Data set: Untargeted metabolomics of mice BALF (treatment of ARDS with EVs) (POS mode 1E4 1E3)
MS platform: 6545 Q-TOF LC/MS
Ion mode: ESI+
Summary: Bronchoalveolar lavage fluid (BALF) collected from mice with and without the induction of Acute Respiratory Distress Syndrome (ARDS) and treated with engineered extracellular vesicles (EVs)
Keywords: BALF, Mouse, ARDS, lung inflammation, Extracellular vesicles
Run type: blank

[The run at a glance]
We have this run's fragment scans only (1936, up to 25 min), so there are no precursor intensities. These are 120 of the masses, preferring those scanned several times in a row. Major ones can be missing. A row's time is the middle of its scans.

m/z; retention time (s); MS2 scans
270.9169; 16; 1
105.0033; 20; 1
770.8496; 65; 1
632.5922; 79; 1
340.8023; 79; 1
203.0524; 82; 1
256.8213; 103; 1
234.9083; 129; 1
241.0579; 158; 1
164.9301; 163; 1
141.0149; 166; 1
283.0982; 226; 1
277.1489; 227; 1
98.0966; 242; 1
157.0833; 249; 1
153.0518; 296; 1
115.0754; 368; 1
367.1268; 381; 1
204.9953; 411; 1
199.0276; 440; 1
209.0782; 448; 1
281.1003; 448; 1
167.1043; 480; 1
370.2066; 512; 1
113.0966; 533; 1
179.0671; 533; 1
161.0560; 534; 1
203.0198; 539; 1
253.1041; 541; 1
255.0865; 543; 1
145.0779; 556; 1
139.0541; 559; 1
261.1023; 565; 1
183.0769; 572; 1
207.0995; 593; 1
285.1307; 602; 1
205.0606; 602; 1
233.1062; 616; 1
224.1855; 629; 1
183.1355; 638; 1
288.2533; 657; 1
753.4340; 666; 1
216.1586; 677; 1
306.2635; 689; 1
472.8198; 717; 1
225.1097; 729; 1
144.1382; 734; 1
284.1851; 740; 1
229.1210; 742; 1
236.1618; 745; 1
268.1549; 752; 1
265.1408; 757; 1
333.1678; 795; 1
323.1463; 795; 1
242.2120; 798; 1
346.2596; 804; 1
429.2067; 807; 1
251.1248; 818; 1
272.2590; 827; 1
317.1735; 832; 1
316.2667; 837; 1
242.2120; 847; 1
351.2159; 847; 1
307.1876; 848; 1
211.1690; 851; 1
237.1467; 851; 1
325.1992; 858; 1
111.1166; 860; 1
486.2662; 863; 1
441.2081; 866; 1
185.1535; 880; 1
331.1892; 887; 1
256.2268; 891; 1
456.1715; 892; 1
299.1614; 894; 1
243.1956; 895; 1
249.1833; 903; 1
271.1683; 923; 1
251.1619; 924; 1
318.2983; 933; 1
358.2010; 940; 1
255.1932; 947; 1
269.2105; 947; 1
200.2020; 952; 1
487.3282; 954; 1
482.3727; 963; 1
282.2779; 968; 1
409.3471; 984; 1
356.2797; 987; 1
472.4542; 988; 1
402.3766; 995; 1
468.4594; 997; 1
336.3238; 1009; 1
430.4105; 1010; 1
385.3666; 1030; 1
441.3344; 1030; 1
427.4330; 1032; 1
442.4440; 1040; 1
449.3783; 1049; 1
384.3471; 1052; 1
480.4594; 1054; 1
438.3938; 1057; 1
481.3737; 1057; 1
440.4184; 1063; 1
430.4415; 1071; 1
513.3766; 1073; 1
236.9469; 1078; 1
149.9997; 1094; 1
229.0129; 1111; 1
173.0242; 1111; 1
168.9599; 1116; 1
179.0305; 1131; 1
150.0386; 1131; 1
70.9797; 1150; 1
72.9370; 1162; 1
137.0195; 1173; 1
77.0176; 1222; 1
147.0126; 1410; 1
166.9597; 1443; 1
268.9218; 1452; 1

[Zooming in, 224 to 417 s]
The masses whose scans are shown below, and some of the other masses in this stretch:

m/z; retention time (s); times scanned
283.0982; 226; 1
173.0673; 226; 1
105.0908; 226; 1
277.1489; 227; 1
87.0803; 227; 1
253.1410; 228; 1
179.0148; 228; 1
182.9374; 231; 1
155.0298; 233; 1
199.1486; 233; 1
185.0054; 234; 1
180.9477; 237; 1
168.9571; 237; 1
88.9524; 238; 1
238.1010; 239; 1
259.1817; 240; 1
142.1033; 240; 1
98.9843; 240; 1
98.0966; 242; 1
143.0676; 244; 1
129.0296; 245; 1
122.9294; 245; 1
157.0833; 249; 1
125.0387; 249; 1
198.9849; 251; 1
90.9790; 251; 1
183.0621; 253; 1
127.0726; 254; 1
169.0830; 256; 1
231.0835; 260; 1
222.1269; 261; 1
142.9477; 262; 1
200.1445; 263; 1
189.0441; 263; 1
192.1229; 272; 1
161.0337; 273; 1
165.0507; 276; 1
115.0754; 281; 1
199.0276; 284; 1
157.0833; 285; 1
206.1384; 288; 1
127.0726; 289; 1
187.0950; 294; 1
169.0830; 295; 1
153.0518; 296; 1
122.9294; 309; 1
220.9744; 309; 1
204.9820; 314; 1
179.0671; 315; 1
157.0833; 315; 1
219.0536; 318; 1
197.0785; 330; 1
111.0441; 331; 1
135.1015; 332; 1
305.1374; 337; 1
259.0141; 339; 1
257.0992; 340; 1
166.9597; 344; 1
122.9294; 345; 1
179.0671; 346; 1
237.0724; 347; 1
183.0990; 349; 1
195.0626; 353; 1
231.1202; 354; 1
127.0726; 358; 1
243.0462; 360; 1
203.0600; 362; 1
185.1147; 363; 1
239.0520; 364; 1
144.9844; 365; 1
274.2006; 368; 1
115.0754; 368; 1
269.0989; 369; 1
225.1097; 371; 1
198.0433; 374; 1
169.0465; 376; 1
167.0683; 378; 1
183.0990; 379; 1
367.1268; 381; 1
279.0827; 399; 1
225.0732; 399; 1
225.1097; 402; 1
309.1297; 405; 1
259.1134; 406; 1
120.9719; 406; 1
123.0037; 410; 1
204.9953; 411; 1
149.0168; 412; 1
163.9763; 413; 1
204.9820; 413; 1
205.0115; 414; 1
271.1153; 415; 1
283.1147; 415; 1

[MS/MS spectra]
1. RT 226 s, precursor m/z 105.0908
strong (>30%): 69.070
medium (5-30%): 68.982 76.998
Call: Ion C5H13O2+, likely [M+H]+ of C5H12O2; structure open.
Possible structures for C5H12O2 [M+H]+ (probability): neopentyl glycol, CC(C)(CO)CO, p=0.14; 3-methylbutane-1,2-diol, CC(C)C(O)CO, p=0.12; CC(O)CC(C)O, p=0.06; 1,5-Pentanediol, OCCCCCO, p=0.05; 2-methylbutane-1,3-diol, CC(O)C(C)CO, p=0.05; not listed, p=0.58
Peak assignments: m/z 69.070 C5H9+ (loss of 2 H2O)

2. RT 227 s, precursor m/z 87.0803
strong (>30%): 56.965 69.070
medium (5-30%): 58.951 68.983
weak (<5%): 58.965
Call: Ion C5H11O+, likely [M+H]+ of C5H10O; structure open. Some main peaks are unassigned, so the spectrum may be mixed.

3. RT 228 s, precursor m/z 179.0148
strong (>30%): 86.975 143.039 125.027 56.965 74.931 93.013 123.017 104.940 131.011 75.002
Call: Precursor loses CH4S to 131.011, C3H2O3 to 93.013. No confident formula. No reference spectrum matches.

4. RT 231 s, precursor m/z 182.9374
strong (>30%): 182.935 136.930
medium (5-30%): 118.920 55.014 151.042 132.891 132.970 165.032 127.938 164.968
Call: Precursor loses CH2O2 to 136.930, CH2O2 + H2O to 118.920. No confident formula. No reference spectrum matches.

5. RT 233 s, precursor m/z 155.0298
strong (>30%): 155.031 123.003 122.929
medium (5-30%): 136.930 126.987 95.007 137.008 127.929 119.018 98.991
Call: Reads as inorganic or metal-containing ion. A better scan would help confirm this.

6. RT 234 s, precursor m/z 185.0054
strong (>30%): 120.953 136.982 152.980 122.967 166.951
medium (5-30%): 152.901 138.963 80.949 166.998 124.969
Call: Reads as inorganic or metal-containing ion.

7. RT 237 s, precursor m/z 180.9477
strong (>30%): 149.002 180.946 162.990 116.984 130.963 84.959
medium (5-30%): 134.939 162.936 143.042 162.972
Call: Reads as inorganic or metal-containing ion.

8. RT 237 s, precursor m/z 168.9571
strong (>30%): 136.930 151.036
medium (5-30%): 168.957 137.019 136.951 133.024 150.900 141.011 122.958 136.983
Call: Reads as inorganic or metal-containing ion. A better scan would help confirm this.

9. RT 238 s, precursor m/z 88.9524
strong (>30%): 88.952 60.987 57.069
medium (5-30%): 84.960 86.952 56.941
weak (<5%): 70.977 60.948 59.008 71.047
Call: Reads as inorganic or metal-containing ion.

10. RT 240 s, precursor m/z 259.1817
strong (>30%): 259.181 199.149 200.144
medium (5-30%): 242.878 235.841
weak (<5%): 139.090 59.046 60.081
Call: Tentative formulas, best first: C16H23N2O+, score 0.78. Top candidate: [M+H]+ of C16H22N2O. Assuming C16H23N2O+: assigned ions: 200.144 C14H18N+, 199.149 C15H19+. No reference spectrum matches.

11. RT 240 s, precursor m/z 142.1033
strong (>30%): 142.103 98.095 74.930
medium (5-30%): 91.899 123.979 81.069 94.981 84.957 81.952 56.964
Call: No confident formula. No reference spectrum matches.

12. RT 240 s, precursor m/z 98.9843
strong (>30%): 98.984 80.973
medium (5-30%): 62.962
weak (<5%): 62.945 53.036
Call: Ion formula probably C2H4KO2+.
Possible structures for C2H4O2 [M+K]+ (probability): acetate, CC(=O)O, p=0.27; not listed, p=0.73
Peak assignments: m/z 62.962 C2K+ (loss of 2 H2O); m/z 80.973 C2H2KO+ (loss of H2O); m/z 98.984 C2H4KO2+ (precursor)

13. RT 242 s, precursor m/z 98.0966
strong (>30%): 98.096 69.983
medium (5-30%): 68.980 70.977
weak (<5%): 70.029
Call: Ion formula probably C6H12N+.

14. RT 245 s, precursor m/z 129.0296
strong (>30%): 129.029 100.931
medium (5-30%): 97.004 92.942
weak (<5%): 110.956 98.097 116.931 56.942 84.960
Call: Reads as inorganic or metal-containing ion. A better scan would help confirm this.

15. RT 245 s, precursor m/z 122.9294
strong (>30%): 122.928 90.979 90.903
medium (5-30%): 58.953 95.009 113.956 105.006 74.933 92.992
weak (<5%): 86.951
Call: Reads as inorganic or metal-containing ion.

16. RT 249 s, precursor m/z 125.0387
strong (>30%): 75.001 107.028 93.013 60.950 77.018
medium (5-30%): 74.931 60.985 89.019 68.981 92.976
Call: Probably not a sample metabolite as such: aluminium adduct ion, AlC2H10O4+.

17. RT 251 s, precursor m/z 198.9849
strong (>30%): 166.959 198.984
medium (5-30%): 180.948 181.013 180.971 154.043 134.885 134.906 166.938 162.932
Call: Reads as inorganic or metal-containing ion.

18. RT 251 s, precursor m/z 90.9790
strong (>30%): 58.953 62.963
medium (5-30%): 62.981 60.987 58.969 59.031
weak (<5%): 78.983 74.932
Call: Reads as salt cluster ion.

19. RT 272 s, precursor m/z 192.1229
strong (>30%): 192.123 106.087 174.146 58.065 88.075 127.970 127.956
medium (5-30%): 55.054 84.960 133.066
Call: Ion formula probably C8H18NO4+. Some main peaks are unassigned, so the spectrum may be mixed.

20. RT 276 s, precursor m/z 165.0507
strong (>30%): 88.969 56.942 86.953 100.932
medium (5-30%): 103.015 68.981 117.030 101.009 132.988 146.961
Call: No confident formula. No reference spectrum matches.

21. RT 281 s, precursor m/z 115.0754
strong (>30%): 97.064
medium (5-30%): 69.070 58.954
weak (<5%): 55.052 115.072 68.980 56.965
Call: Ion C6H11O2+, likely [M+H]+ of C6H10O2; structure open.
Possible structures for C6H10O2 [M+H]+ (probability): 2-Hexenoic acid, CCCC=CC(=O)O, p=0.14; Gamma-Caprolactone, CCC1CCC(=O)O1, p=0.09; 4-Methyl-2-pentenoic acid, CC(C)C=CC(=O)O, p=0.07; Hexane-2,5-dione, CC(=O)CCC(C)=O, p=0.07; 3-methyl-2Z-pentenoic acid, CCC(C)=CC(=O)O, p=0.04; not listed, p=0.59
Peak assignments: m/z 69.070 C5H9+ (loss of CH2O2); m/z 97.064 C6H9O+ (loss of H2O)

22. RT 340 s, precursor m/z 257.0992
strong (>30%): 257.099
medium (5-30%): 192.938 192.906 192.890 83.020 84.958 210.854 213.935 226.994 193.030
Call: No confident formula. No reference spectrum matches.

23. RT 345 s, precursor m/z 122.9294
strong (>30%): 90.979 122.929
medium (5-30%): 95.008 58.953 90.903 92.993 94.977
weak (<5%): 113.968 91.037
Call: Reads as inorganic or metal-containing ion.

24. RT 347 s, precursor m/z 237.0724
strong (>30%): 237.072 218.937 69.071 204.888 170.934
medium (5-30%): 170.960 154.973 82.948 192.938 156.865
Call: No confident formula. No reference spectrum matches.

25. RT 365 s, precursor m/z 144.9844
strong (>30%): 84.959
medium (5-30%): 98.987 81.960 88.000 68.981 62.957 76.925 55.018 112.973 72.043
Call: No confident formula. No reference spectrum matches.

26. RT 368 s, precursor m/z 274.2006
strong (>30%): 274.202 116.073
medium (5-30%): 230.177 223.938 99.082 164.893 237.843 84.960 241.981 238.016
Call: No confident formula. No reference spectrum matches.

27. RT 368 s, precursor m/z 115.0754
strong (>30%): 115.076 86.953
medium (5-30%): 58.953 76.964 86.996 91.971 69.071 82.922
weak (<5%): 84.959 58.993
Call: Ion C6H11O2+, likely [M+H]+ of C6H10O2; structure open.

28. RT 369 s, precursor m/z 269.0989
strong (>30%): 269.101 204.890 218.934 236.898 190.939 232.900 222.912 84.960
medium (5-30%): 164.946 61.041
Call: No confident formula. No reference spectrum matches.

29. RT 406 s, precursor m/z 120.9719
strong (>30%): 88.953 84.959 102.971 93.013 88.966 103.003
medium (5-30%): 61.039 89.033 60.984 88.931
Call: Reads as inorganic or metal-containing ion.

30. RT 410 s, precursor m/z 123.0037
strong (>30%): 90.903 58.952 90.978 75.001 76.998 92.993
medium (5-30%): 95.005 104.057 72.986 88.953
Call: Precursor loses CH2O to 92.993, CH2O2 to 76.998, CH4S to 75.001. No confident formula. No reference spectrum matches.

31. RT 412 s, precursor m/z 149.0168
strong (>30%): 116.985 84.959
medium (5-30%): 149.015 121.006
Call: Reads as inorganic or metal-containing ion.

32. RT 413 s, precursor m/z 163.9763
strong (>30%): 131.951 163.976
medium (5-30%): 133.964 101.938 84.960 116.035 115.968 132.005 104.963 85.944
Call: Reads as inorganic or metal-containing ion.

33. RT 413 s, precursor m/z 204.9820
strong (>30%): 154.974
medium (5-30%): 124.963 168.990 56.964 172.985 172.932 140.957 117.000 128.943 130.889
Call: Reads as inorganic or metal-containing ion.

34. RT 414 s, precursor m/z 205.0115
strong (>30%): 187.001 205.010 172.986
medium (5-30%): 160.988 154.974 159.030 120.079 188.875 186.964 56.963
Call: Precursor loses H2O to 187.001, CH4O to 172.986. Tentative formulas, best first: C3H10O8P+, score 0.71. Top candidate: [M+H]+ of C3H9O8P. Assuming C3H10O8P+: fragment formulas: 187.001 C3H8O7P+, 172.986 C2H6O7P+, 154.974 C2H4O6P+. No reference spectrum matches.

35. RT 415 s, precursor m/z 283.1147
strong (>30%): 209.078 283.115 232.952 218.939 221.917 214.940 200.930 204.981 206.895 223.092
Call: Precursor loses C2H4O2 to 223.092. No confident formula. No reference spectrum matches.

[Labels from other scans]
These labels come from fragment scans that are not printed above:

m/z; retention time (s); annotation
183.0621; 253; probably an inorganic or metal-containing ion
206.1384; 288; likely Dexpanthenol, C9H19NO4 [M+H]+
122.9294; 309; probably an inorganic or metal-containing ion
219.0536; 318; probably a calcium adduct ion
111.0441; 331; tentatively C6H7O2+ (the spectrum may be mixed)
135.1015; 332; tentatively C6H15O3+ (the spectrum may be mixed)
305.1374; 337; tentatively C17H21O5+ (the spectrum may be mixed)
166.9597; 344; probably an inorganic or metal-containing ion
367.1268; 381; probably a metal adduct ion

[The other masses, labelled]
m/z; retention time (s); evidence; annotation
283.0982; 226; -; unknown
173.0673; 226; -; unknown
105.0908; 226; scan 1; probably C5H12O2 [M+H]+
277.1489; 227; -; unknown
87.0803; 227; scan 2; probably C5H10O [M+H]+ (the spectrum may be mixed)
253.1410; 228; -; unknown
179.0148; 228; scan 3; unknown
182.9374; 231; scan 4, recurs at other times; unknown (perhaps background, or a peak's tail)
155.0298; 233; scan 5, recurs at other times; probably an inorganic or metal-containing ion (perhaps background, or a peak's tail)
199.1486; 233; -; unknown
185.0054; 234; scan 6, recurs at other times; probably an inorganic or metal-containing ion (perhaps background, or a peak's tail)
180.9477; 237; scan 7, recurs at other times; probably an inorganic or metal-containing ion (perhaps background, or a peak's tail)
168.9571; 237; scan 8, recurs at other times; probably an inorganic or metal-containing ion (perhaps background, or a peak's tail)
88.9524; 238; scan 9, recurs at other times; probably an inorganic or metal-containing ion (perhaps background, or a peak's tail)
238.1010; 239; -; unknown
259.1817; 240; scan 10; unknown
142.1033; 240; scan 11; unknown
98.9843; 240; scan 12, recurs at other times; tentatively C2H4KO2+ (perhaps background, or a peak's tail)
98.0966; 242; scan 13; tentatively C6H12N+
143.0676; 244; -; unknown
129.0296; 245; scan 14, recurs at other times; probably an inorganic or metal-containing ion (perhaps background, or a peak's tail)
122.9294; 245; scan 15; probably an inorganic or metal-containing ion
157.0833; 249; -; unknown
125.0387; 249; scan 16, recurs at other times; probably an aluminium adduct ion (perhaps background, or a peak's tail)
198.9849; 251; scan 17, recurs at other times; probably an inorganic or metal-containing ion (perhaps background, or a peak's tail)
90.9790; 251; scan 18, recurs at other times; probably a salt cluster ion (perhaps background, or a peak's tail)
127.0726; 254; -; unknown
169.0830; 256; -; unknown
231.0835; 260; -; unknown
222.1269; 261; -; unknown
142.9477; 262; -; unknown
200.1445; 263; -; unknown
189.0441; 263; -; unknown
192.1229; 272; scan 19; tentatively C8H18NO4+ (the spectrum may be mixed)
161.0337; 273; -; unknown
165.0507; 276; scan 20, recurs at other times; unknown (perhaps background, or a peak's tail)
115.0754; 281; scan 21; probably C6H10O2 [M+H]+
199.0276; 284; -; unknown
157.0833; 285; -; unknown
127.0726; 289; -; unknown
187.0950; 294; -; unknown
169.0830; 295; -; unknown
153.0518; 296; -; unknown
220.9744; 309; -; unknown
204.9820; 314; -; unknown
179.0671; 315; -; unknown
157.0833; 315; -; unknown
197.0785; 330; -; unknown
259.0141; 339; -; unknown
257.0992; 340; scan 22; unknown
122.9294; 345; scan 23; probably an inorganic or metal-containing ion
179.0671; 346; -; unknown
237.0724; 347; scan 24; unknown
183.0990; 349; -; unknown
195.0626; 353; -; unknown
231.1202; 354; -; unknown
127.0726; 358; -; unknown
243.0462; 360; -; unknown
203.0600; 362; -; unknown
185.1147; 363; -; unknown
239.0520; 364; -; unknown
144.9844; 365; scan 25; unknown
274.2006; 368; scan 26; unknown
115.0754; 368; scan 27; probably C6H10O2 [M+H]+
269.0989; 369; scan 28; unknown
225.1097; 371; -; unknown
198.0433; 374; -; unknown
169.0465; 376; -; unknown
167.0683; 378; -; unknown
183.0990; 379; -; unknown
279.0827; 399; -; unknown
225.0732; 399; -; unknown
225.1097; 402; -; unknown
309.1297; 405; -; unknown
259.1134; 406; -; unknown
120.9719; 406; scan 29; probably an inorganic or metal-containing ion
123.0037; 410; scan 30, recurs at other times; unknown (perhaps background, or a peak's tail)
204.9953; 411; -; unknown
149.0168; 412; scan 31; probably an inorganic or metal-containing ion
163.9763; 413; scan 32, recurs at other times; probably an inorganic or metal-containing ion (perhaps background, or a peak's tail)
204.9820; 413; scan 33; probably an inorganic or metal-containing ion
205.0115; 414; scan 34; unknown
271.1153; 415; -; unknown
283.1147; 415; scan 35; unknown